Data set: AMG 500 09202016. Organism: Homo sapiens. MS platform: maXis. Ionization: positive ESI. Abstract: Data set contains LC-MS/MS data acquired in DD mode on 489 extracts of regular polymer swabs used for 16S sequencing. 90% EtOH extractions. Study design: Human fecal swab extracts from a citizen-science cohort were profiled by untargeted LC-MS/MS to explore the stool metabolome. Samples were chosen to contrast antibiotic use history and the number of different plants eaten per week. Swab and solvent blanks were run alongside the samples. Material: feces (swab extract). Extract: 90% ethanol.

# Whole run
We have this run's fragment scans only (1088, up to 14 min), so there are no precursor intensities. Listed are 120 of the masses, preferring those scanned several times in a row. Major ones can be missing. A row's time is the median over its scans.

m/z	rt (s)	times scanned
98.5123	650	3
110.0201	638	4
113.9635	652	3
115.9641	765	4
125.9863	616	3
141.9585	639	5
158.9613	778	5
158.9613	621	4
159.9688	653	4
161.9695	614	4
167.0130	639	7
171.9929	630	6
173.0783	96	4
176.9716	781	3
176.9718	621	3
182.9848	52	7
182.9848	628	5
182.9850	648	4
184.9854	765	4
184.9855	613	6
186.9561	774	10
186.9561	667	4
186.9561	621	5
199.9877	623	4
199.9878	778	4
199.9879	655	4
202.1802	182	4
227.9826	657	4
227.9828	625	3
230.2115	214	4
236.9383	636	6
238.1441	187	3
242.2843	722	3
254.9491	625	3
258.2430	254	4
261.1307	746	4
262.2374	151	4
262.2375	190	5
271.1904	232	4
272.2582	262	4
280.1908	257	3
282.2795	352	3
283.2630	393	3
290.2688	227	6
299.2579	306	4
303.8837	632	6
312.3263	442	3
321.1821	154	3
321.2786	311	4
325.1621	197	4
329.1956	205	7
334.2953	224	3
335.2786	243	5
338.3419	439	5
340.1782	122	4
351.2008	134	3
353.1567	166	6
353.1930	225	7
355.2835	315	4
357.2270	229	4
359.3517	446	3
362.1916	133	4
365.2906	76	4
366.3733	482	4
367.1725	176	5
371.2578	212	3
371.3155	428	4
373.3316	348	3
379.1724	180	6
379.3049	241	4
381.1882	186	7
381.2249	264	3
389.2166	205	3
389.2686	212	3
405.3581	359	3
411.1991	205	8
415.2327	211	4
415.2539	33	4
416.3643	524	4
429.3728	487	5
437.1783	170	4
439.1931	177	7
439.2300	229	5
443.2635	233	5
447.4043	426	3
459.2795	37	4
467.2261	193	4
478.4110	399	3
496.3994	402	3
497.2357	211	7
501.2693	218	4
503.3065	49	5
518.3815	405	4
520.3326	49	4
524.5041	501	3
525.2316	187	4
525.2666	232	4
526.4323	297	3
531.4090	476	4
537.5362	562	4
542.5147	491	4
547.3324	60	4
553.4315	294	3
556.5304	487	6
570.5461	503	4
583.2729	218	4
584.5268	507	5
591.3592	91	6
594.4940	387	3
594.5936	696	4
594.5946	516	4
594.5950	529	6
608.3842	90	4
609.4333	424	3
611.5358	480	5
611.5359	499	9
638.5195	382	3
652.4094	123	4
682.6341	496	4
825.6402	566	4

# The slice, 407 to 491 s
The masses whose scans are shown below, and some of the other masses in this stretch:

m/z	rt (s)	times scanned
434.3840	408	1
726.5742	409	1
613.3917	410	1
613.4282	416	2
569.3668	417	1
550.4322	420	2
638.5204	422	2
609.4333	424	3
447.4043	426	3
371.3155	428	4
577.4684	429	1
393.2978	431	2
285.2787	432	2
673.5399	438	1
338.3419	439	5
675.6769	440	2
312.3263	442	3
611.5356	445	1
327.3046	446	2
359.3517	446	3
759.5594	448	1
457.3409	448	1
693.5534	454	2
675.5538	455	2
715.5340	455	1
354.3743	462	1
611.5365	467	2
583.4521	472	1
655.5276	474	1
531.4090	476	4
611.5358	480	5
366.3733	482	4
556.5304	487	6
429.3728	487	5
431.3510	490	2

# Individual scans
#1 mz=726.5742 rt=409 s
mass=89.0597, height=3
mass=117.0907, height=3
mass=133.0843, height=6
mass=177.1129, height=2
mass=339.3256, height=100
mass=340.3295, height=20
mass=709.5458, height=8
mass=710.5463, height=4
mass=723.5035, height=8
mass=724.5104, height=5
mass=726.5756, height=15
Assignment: Ion C38H80NO11+, likely [M+NH4]+ of C38H76O11; structure open. Estimated probability 0.77.
Peaks:
726.5756 precursor
709.5458 C38H77O11+ (loss of NH3)
339.3256 C22H43O2+
Chance of each structure for C38H76O11 [M+NH4]+:
CCCCCCCCC=CCCCCCCCCOCCOCCOCCOCCOCCOCCOCCOCCOCCOCCO, p=23%
CCCCCCCCCCCCCCCCCCCC(=O)OCCOCCOCCOCCOCCOCCOCCOCCOCCO (in silico), p=11%
other, p=66%

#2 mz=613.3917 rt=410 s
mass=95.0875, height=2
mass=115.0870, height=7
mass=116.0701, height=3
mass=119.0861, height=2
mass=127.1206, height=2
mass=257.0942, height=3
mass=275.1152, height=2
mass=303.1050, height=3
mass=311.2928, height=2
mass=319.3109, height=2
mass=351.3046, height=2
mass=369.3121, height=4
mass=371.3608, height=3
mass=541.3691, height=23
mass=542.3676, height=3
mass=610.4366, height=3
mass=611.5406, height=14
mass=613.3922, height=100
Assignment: Fragments with one fitting formula: 119.0861 C9H11+, 116.0701 C5H10NO2+, 115.0870 C5H11N2O+.

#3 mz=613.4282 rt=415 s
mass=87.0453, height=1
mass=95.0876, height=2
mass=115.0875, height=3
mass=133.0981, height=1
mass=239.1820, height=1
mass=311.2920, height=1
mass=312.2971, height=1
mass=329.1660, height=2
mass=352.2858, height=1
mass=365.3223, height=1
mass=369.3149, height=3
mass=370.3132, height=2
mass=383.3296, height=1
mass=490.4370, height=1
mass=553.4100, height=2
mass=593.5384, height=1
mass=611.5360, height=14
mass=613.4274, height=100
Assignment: Best ion formula, uncertain: C32H62NaO9+. This scan alone may not settle the call.

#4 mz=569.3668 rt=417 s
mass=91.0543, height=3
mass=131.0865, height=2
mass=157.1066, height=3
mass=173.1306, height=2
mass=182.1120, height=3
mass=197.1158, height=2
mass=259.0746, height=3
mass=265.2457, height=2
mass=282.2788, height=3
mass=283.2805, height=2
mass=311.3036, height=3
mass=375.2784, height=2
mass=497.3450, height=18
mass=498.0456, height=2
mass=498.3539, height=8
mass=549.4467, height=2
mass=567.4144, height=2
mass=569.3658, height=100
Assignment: Fragments with one fitting formula: 131.0865 C10H11+, 91.0543 C7H7+. Commonly read as 91.0543 (benzyl or tropylium), though other structures fit.

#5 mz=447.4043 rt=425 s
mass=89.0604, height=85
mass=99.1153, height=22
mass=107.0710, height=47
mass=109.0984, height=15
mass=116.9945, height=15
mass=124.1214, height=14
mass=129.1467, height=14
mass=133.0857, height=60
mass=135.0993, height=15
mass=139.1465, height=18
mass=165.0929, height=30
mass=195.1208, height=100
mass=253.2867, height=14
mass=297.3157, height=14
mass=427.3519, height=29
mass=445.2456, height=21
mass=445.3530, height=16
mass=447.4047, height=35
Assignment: Best ion formula, uncertain: C26H55O5+.

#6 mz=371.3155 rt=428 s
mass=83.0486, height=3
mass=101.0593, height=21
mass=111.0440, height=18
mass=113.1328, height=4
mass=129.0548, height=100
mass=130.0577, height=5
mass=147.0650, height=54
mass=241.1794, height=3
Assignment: Neutral formula C22H42O4 ([M+H]+); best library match Di(2-ethylhexyl) adipate, SMILES CCCCC(CC)COC(=O)CCCCC(=O)OCC(CC)CCCC. Class: Lipids and lipid-like molecules / Fatty Acyls.
Peaks:
241.1794 C14H25O3+ (*C(=O)CCCCC(=O)OCC(CC)CCCC)
147.0650 C6H11O4+
129.0548 C6H9O3+
111.0440 C6H7O2+
101.0593 C5H9O2+

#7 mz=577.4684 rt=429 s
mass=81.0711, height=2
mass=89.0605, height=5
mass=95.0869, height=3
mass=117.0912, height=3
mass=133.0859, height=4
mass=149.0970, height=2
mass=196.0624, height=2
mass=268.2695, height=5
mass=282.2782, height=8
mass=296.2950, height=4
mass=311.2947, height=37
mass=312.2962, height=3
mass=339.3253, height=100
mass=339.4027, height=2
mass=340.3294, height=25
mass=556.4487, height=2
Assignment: Ion C32H65O8+, likely [M+H]+ of C32H64O8; structure open. Estimated probability 0.73.
Peaks:
339.3253 C22H43O2+
311.2947 C20H39O2+
Chance of each structure for C32H64O8 [M+H]+:
CCCCCCCCCCCCCCCCCCCC(=O)OCCOCCOCCOCCOCCOCCO (in silico), p=21%
other, p=79%

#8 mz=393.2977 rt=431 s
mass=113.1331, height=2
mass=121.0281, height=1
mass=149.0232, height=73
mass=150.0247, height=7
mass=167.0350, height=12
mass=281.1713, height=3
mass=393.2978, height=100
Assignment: Elutes with scan 6, and the two masses fit one molecule, C22H42O4, as [M+H]+ there and [M+Na]+ here. That would make the ion C22H42NaO4+.

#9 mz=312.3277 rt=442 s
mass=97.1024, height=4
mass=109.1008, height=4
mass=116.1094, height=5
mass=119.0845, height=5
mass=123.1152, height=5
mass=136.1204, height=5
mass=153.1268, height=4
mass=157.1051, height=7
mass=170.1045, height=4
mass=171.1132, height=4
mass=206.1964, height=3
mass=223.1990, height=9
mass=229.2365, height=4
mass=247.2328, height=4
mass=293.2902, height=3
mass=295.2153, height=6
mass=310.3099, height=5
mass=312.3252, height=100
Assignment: Best ion formula, uncertain: C20H42NO+. This scan alone may not settle the call.

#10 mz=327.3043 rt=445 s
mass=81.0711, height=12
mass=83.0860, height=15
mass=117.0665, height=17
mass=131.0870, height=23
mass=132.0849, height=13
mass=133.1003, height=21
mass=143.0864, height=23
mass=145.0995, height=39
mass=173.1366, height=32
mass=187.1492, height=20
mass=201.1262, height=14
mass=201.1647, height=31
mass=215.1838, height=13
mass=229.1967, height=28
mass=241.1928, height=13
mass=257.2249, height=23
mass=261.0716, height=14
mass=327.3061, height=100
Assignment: Fragments with one fitting formula: 143.0864 C11H11+, 83.0860 C6H11+.

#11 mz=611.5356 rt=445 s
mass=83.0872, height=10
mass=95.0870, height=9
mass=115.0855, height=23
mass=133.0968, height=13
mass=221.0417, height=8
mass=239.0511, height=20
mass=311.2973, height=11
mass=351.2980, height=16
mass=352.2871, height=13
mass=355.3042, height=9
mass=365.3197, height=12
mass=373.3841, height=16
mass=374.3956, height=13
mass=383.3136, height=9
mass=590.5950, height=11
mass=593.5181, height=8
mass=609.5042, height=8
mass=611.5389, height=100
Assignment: Fragments with one fitting formula: 133.0968 C5H13N2O2+, 115.0855 C5H11N2O+.

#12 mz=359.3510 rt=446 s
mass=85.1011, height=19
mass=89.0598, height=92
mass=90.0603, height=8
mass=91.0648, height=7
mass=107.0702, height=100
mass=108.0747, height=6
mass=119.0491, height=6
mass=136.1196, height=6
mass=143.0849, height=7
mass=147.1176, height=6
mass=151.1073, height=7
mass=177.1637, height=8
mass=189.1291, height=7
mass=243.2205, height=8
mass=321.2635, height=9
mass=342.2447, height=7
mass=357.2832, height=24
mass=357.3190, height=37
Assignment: Best ion formula, uncertain: C22H47O3+. This scan alone may not settle the call. Estimated probability 0.73.
Peaks:
177.1637 C13H21+
107.0702 C4H11O3+
85.1011 C6H13+
Chance of each structure for C22H46O3 [M+H]+:
2-(2-octadecoxyethoxy)ethanol, CCCCCCCCCCCCCCCCCCOCCOCCO, p=9%
2-methoxy-3-octadecoxypropan-1-ol, CCCCCCCCCCCCCCCCCCOCC(CO)OC, p=8%
2-[2-(16-methylheptadecoxy)ethoxy]ethanol, CC(C)CCCCCCCCCCCCCCCOCCOCCO, p=5%
1-methoxy-3-octadecoxypropan-2-ol, CCCCCCCCCCCCCCCCCCOCC(O)COC, p=5%
other, p=73%

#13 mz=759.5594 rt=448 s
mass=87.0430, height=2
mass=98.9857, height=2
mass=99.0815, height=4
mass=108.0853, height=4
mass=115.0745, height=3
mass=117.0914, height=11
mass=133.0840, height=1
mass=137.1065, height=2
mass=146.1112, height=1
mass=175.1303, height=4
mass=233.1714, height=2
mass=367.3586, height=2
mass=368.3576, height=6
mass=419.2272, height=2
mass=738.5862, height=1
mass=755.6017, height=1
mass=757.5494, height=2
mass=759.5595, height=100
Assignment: Fragments with one fitting formula: 137.1065 C8H13N2+, 117.0914 C6H13O2+, 99.0815 C6H11O+, 87.0430 C4H7O2+.

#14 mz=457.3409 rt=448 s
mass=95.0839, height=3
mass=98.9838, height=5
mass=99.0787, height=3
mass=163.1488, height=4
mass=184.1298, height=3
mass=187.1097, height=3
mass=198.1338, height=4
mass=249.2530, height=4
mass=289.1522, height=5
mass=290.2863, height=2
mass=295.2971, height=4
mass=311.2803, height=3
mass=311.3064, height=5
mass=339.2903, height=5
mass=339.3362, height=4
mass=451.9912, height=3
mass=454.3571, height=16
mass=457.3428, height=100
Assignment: Best ion formula, uncertain: C24H51NaO4P+. This ion alone may not settle the call.

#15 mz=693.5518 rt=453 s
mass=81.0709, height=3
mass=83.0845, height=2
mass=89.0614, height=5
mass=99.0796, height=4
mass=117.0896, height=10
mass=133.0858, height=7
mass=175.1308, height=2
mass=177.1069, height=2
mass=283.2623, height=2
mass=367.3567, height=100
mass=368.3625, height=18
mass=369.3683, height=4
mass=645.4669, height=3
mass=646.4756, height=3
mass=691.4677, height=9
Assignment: Tentatively CCCCCCCCCCCCCCCCCCCCCC(=O)OCCOCCOCCOCCOCCOCCOCCOCCO or a related isomer (C38H76O10, [M+H]+). Estimated probability 0.63.
Peaks:
367.3567 C24H47O2+

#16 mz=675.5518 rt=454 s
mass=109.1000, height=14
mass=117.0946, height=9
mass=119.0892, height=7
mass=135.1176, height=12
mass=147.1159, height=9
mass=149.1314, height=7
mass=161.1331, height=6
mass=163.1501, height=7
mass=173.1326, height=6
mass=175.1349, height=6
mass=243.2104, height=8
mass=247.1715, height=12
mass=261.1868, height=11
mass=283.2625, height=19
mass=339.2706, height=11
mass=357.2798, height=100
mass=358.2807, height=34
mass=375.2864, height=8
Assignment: Ion C42H75O6+, likely [M+H]+ of C42H74O6; structure open. Estimated probability 0.84. Class: Steroids and steroid derivatives.
Peaks:
357.2798 C24H37O2+
283.2625 C18H35O2+
243.2104 C18H27+
173.1326 C13H17+
161.1331 C12H17+
149.1314 C11H17+
147.1159 C11H15+
135.1176 C10H15+
Chance of each structure for C42H74O6 [M+H]+:
CCCCCCC(O)CCCCCCCCCCC(=O)OC1CCC2(C)C(CCC3C2CC(O)C2(C)C(C(C)CCC(=O)O)CCC32)C1 (in silico), p=8%
CCCCCCC(O)CCCCCCCCCCC(=O)OC1CCC2(C)C(C1)CC(O)C1C2CCC2(C)C(C(C)CCC(=O)O)CCC12 (in silico), p=6%
other, p=86%

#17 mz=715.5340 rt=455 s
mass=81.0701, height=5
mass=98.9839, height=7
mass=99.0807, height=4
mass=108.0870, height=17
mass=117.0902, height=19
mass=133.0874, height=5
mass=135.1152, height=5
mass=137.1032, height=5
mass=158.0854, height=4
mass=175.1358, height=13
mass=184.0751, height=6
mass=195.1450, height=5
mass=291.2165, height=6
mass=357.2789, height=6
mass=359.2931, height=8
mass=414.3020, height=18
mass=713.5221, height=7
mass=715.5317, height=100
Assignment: Elutes with scan 15, and together they fit one molecule, C38H76O10, as [M+H]+ there and [M+Na]+ here. So this ion is probably C38H76NaO10+.

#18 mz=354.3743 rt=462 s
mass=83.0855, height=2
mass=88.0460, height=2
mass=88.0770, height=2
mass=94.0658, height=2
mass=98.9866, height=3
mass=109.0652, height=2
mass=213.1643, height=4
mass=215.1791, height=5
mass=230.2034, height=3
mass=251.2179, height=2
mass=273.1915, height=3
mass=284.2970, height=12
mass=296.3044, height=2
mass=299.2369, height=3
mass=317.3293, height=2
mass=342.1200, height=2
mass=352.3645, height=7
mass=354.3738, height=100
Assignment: Best ion formula, uncertain: C23H48NO+. This scan alone may not settle the call.

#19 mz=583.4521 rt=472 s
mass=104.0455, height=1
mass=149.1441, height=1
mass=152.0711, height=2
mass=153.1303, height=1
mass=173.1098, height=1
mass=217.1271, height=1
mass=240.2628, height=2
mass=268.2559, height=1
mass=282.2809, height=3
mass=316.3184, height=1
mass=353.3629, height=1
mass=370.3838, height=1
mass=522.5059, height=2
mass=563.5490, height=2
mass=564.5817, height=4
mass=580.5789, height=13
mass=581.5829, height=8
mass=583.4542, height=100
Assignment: Fragments with one fitting formula: 152.0711 C8H10NO2+.

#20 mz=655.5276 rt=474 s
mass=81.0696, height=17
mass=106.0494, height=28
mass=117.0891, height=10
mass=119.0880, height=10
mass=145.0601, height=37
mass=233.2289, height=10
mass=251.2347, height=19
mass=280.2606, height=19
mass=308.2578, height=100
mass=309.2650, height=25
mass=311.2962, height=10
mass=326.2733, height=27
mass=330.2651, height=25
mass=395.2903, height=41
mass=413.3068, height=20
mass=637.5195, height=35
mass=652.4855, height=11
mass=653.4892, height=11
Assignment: Ion C37H71N2O7+, likely [M+H]+ of C37H70N2O7; structure open. Estimated probability 0.95. Class: Carboxylic acids and derivatives.
Peaks:
395.2903 C22H39N2O4+
330.2651 C18H36NO4+
326.2733 C22H34N2+•
311.2962 C20H39O2+
308.2578 C19H34NO2+
145.0601 C5H9N2O3+
106.0494 C3H8NO3+
81.0696 C6H9+

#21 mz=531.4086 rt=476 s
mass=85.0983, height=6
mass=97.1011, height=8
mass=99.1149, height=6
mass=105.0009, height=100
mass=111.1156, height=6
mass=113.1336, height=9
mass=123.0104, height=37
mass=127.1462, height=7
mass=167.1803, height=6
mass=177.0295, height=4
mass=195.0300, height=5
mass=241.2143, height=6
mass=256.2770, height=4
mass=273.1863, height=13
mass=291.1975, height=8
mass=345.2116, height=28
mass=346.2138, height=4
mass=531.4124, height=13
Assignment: [M+H]+ of C30H58O5S; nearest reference C(C)CCCC(O)CCCCCCOC(=O)CCSCCC(=O)OCCCCCCCCCCCC, or a close isomer. Chain, branch and double-bond positions are not determined. Belongs to Organic acids and derivatives > Carboxylic acids and derivatives.
Peaks:
531.4124 precursor
345.2116 C18H33O4S+
291.1975 C15H31O3S+
273.1863 C18H25O2+
167.1803 C12H23+
123.0104 C3H7O3S+
105.0009 C3H5O2S+
97.1011 C7H13+

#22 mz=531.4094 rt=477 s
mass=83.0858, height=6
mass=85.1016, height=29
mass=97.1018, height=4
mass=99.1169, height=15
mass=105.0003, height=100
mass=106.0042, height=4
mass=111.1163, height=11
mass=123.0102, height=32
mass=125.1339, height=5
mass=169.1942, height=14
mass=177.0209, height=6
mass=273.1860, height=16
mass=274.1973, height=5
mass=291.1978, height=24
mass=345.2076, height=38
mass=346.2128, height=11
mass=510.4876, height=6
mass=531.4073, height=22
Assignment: Level 2: C30H58O5S | [M+H]+ | CCCCCCCCCCCCOC(=O)CCSCCC(=O)OCCCCCCC(O)CCCCC The spectrum does not place double bonds or branches.
Peaks:
531.4073 precursor
345.2076 C18H33O4S+
291.1978 C15H31O3S+
273.1860 C18H25O2+
177.0209 C6H9O4S+
169.1942 C12H25+
123.0102 C3H7O3S+
111.1163 C8H15+
105.0003 C3H5O2S+
99.1169 C7H15+
97.1018 C7H13+
85.1016 C6H13+
83.0858 C6H11+

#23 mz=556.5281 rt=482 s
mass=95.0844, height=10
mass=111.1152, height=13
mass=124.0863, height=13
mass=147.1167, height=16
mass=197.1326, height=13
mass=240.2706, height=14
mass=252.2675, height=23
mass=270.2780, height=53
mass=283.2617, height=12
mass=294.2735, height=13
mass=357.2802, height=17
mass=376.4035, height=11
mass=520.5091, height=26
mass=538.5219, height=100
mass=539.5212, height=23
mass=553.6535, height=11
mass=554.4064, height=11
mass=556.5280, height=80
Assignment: Ion C34H70NO4+, likely [M+H]+ of C34H69NO4; structure open. Estimated probability 0.98.
Peaks:
556.5280 precursor
538.5219 C34H68NO3+ (loss of H2O)
520.5091 C34H66NO2+ (loss of 2 H2O)
283.2617 C18H35O2+
270.2780 C17H36NO+
252.2675 C17H34N+
147.1167 C11H15+

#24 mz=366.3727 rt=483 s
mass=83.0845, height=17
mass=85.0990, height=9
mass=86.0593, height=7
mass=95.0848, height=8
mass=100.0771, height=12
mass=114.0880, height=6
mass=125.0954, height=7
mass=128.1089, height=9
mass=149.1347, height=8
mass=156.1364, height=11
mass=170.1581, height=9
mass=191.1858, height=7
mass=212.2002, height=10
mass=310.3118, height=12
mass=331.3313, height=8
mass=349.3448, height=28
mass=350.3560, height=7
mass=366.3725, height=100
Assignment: Likely the lipid FA 24:1 amide (C24H47NO, [M+H]+).

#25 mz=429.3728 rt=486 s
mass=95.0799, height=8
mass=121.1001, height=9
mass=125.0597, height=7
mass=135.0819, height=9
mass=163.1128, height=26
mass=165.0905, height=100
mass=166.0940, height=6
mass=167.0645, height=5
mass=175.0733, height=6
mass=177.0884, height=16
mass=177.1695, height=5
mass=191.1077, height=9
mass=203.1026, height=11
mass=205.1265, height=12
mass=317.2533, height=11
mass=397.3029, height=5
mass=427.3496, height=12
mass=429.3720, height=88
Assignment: Composition C29H49O2+; not identified further. Estimated probability 0.99.
Peaks:
429.3720 precursor
191.1077 C12H15O2+
165.0905 C10H13O2+
163.1128 C11H15O+
125.0597 C7H9O2+

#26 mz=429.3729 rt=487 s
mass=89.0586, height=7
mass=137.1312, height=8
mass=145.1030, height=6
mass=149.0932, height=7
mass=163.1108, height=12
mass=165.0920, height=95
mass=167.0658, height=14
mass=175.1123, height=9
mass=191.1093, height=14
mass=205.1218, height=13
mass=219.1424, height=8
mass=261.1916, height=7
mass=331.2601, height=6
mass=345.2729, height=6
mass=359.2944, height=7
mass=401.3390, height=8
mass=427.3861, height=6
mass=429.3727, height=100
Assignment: Composition C29H49O2+; not identified further. Estimated probability 0.99.
Peaks:
429.3727 precursor
401.3390 C27H45O2+ (loss of C2H4)
359.2944 C24H39O2+ (loss of C5H10)
205.1218 C13H17O2+
175.1123 C12H15O+
165.0920 C10H13O2+
163.1108 C11H15O+

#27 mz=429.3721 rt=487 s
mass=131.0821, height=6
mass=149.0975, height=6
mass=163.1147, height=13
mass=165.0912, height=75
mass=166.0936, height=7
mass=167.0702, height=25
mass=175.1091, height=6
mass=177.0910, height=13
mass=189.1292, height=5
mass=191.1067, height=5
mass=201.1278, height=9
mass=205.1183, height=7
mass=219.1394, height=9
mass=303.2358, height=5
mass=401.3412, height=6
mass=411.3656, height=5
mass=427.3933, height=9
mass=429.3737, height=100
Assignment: Composition C29H49O2+; not identified further. Estimated probability 0.99.
Peaks:
429.3737 precursor
401.3412 C27H45O2+ (loss of C2H4)
219.1394 C14H19O2+
201.1278 C14H17O+
191.1067 C12H15O2+
177.0910 C11H13O2+
165.0912 C10H13O2+

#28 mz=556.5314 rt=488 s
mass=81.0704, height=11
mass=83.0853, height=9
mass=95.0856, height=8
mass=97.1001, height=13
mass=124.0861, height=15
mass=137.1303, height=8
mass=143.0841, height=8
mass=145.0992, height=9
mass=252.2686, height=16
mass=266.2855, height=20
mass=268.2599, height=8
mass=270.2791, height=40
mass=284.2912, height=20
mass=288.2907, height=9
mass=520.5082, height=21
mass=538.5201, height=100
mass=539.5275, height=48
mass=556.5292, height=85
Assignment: Ion C34H70NO4+, likely [M+H]+ of C34H69NO4; structure open. Estimated probability 0.92.
Peaks:
556.5292 precursor
538.5201 C34H68NO3+ (loss of H2O)
520.5082 C34H66NO2+ (loss of 2 H2O)
288.2907 C17H38NO2+
270.2791 C17H36NO+
266.2855 C18H36N+
252.2686 C17H34N+
95.0856 C7H11+
83.0853 C6H11+
81.0704 C6H9+

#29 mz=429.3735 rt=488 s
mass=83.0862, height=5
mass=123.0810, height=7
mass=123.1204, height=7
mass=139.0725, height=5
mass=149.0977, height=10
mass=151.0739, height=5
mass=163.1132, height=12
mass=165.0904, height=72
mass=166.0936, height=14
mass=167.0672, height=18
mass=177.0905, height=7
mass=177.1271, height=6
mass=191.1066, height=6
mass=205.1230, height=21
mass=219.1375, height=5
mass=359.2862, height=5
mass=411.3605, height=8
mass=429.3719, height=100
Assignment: Composition C29H49O2+; not identified further. Estimated probability 0.99.
Peaks:
429.3719 precursor
411.3605 C29H47O+ (loss of H2O)
219.1375 C14H19O2+
205.1230 C13H17O2+
191.1066 C12H15O2+
177.1271 C12H17O+
177.0905 C11H13O2+
165.0904 C10H13O2+
123.0810 C8H11O+
83.0862 C6H11+

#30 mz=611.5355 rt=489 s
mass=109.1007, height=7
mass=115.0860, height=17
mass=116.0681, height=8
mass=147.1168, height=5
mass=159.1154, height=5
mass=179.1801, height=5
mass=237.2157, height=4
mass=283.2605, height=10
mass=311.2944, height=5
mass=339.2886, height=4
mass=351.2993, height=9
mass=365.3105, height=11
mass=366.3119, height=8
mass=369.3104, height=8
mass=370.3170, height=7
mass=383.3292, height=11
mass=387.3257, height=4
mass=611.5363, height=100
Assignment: Ion C36H71N2O5+, likely [M+H]+ of C36H70N2O5; structure open. Estimated probability 0.87. Class: Carboxylic acids and derivatives.
Peaks:
611.5363 precursor
383.3292 C22H43N2O3+
369.3104 C21H41N2O3+
351.2993 C21H39N2O2+
339.2886 C21H39O3+
311.2944 C20H39O2+
179.1801 C13H23+
147.1168 C11H15+
115.0860 C5H11N2O+
109.1007 C8H13+
Chance of each structure for C36H70N2O5 [M+H]+:
(3-(tetradecanoyloxy)hexadecanoyl)lysine, CCCCCCCCCCCCCC(=O)OC(CCCCCCCCCCCCC)CC(=O)NC(CCCCN)C(=O)O, p=6%
CCCCCCCCCCCCCC(=O)OC(CCCCCCCC)CCCCCCCC(=O)NC(CCCN)C(=O)O, p=3%
CC(C)CCCCCCCCCCCC(CC(=O)NC(CCCN)C(=O)O)OC(=O)CCCCCCCCCCC(C)C (in silico), p=3%
other, p=88%

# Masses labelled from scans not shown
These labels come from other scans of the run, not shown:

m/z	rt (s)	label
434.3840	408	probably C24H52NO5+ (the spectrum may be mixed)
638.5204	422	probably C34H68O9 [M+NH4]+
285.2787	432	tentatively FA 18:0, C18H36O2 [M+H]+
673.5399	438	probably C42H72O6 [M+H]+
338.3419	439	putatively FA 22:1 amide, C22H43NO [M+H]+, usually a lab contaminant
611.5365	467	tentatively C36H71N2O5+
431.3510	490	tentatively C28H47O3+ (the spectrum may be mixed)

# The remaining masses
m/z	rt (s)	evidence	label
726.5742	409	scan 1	probably C38H76O11 [M+NH4]+
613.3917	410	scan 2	unlabelled
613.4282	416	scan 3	tentatively C32H62NaO9+
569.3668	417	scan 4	unlabelled
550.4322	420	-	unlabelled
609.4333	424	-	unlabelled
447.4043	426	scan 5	tentatively C26H55O5+
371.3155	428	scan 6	putatively Di(2-ethylhexyl) adipate, C22H42O4 [M+H]+, usually a lab contaminant
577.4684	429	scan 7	probably C32H64O8 [M+H]+
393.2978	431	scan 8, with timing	probably [M+Na]+ of the molecule that gives 371.3155 (putatively Di(2-ethylhexyl) adipate), usually a lab contaminant
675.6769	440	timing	probably [2M+H]+ of the molecule that gives 338.3419 (putatively FA 22:1 amide), usually a lab contaminant
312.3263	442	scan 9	tentatively C20H42NO+
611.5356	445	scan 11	unlabelled
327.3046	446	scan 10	unlabelled
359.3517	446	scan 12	tentatively C22H47O3+
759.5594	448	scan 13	unlabelled
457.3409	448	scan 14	tentatively C24H51NaO4P+
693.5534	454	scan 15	tentatively CCCCCCCCCCCCCCCCCCCCCC(=O)OCCOCCOCCOCCOCCOCCOCCOCCO or an isomer, C38H76O10 [M+H]+, usually a lab contaminant
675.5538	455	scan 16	probably C42H74O6 [M+H]+
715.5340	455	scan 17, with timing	probably [M+Na]+ of the molecule that gives 693.5534 (C38H76O10), usually a lab contaminant
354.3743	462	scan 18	tentatively C23H48NO+
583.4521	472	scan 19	unlabelled
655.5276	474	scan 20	probably C37H70N2O7 [M+H]+
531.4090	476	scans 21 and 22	putatively CCCCCCCCCCCCOC(=O)CCSCCC(=O)OCCCCCCC(O)CCCCC or an isomer, C30H58O5S [M+H]+, usually a lab contaminant
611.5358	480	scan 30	probably C36H70N2O5 [M+H]+
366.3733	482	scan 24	likely FA 24:1 amide, C24H47NO [M+H]+, usually a lab contaminant
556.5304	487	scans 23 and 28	probably C34H69NO4 [M+H]+
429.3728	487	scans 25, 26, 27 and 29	C29H49O2+

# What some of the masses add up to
- At 428 s, 2 masses probably come from one molecule, putatively Di(2-ethylhexyl) adipate (C22H42O4), usually a lab contaminant: 371.3155 [M+H]+ and 393.2978 [M+Na]+.
- At 439 s, 2 masses probably come from one molecule, putatively FA 22:1 amide (C22H43NO), usually a lab contaminant: 338.3419 [M+H]+ and 675.6769 [2M+H]+.
- At 454 s, 2 masses probably come from one molecule, tentatively CCCCCCCCCCCCCCCCCCCCCC(=O)OCCOCCOCCOCCOCCOCCOCCOCCO or an isomer (C38H76O10), usually a lab contaminant: 693.5534 [M+H]+ and 715.5340 [M+Na]+.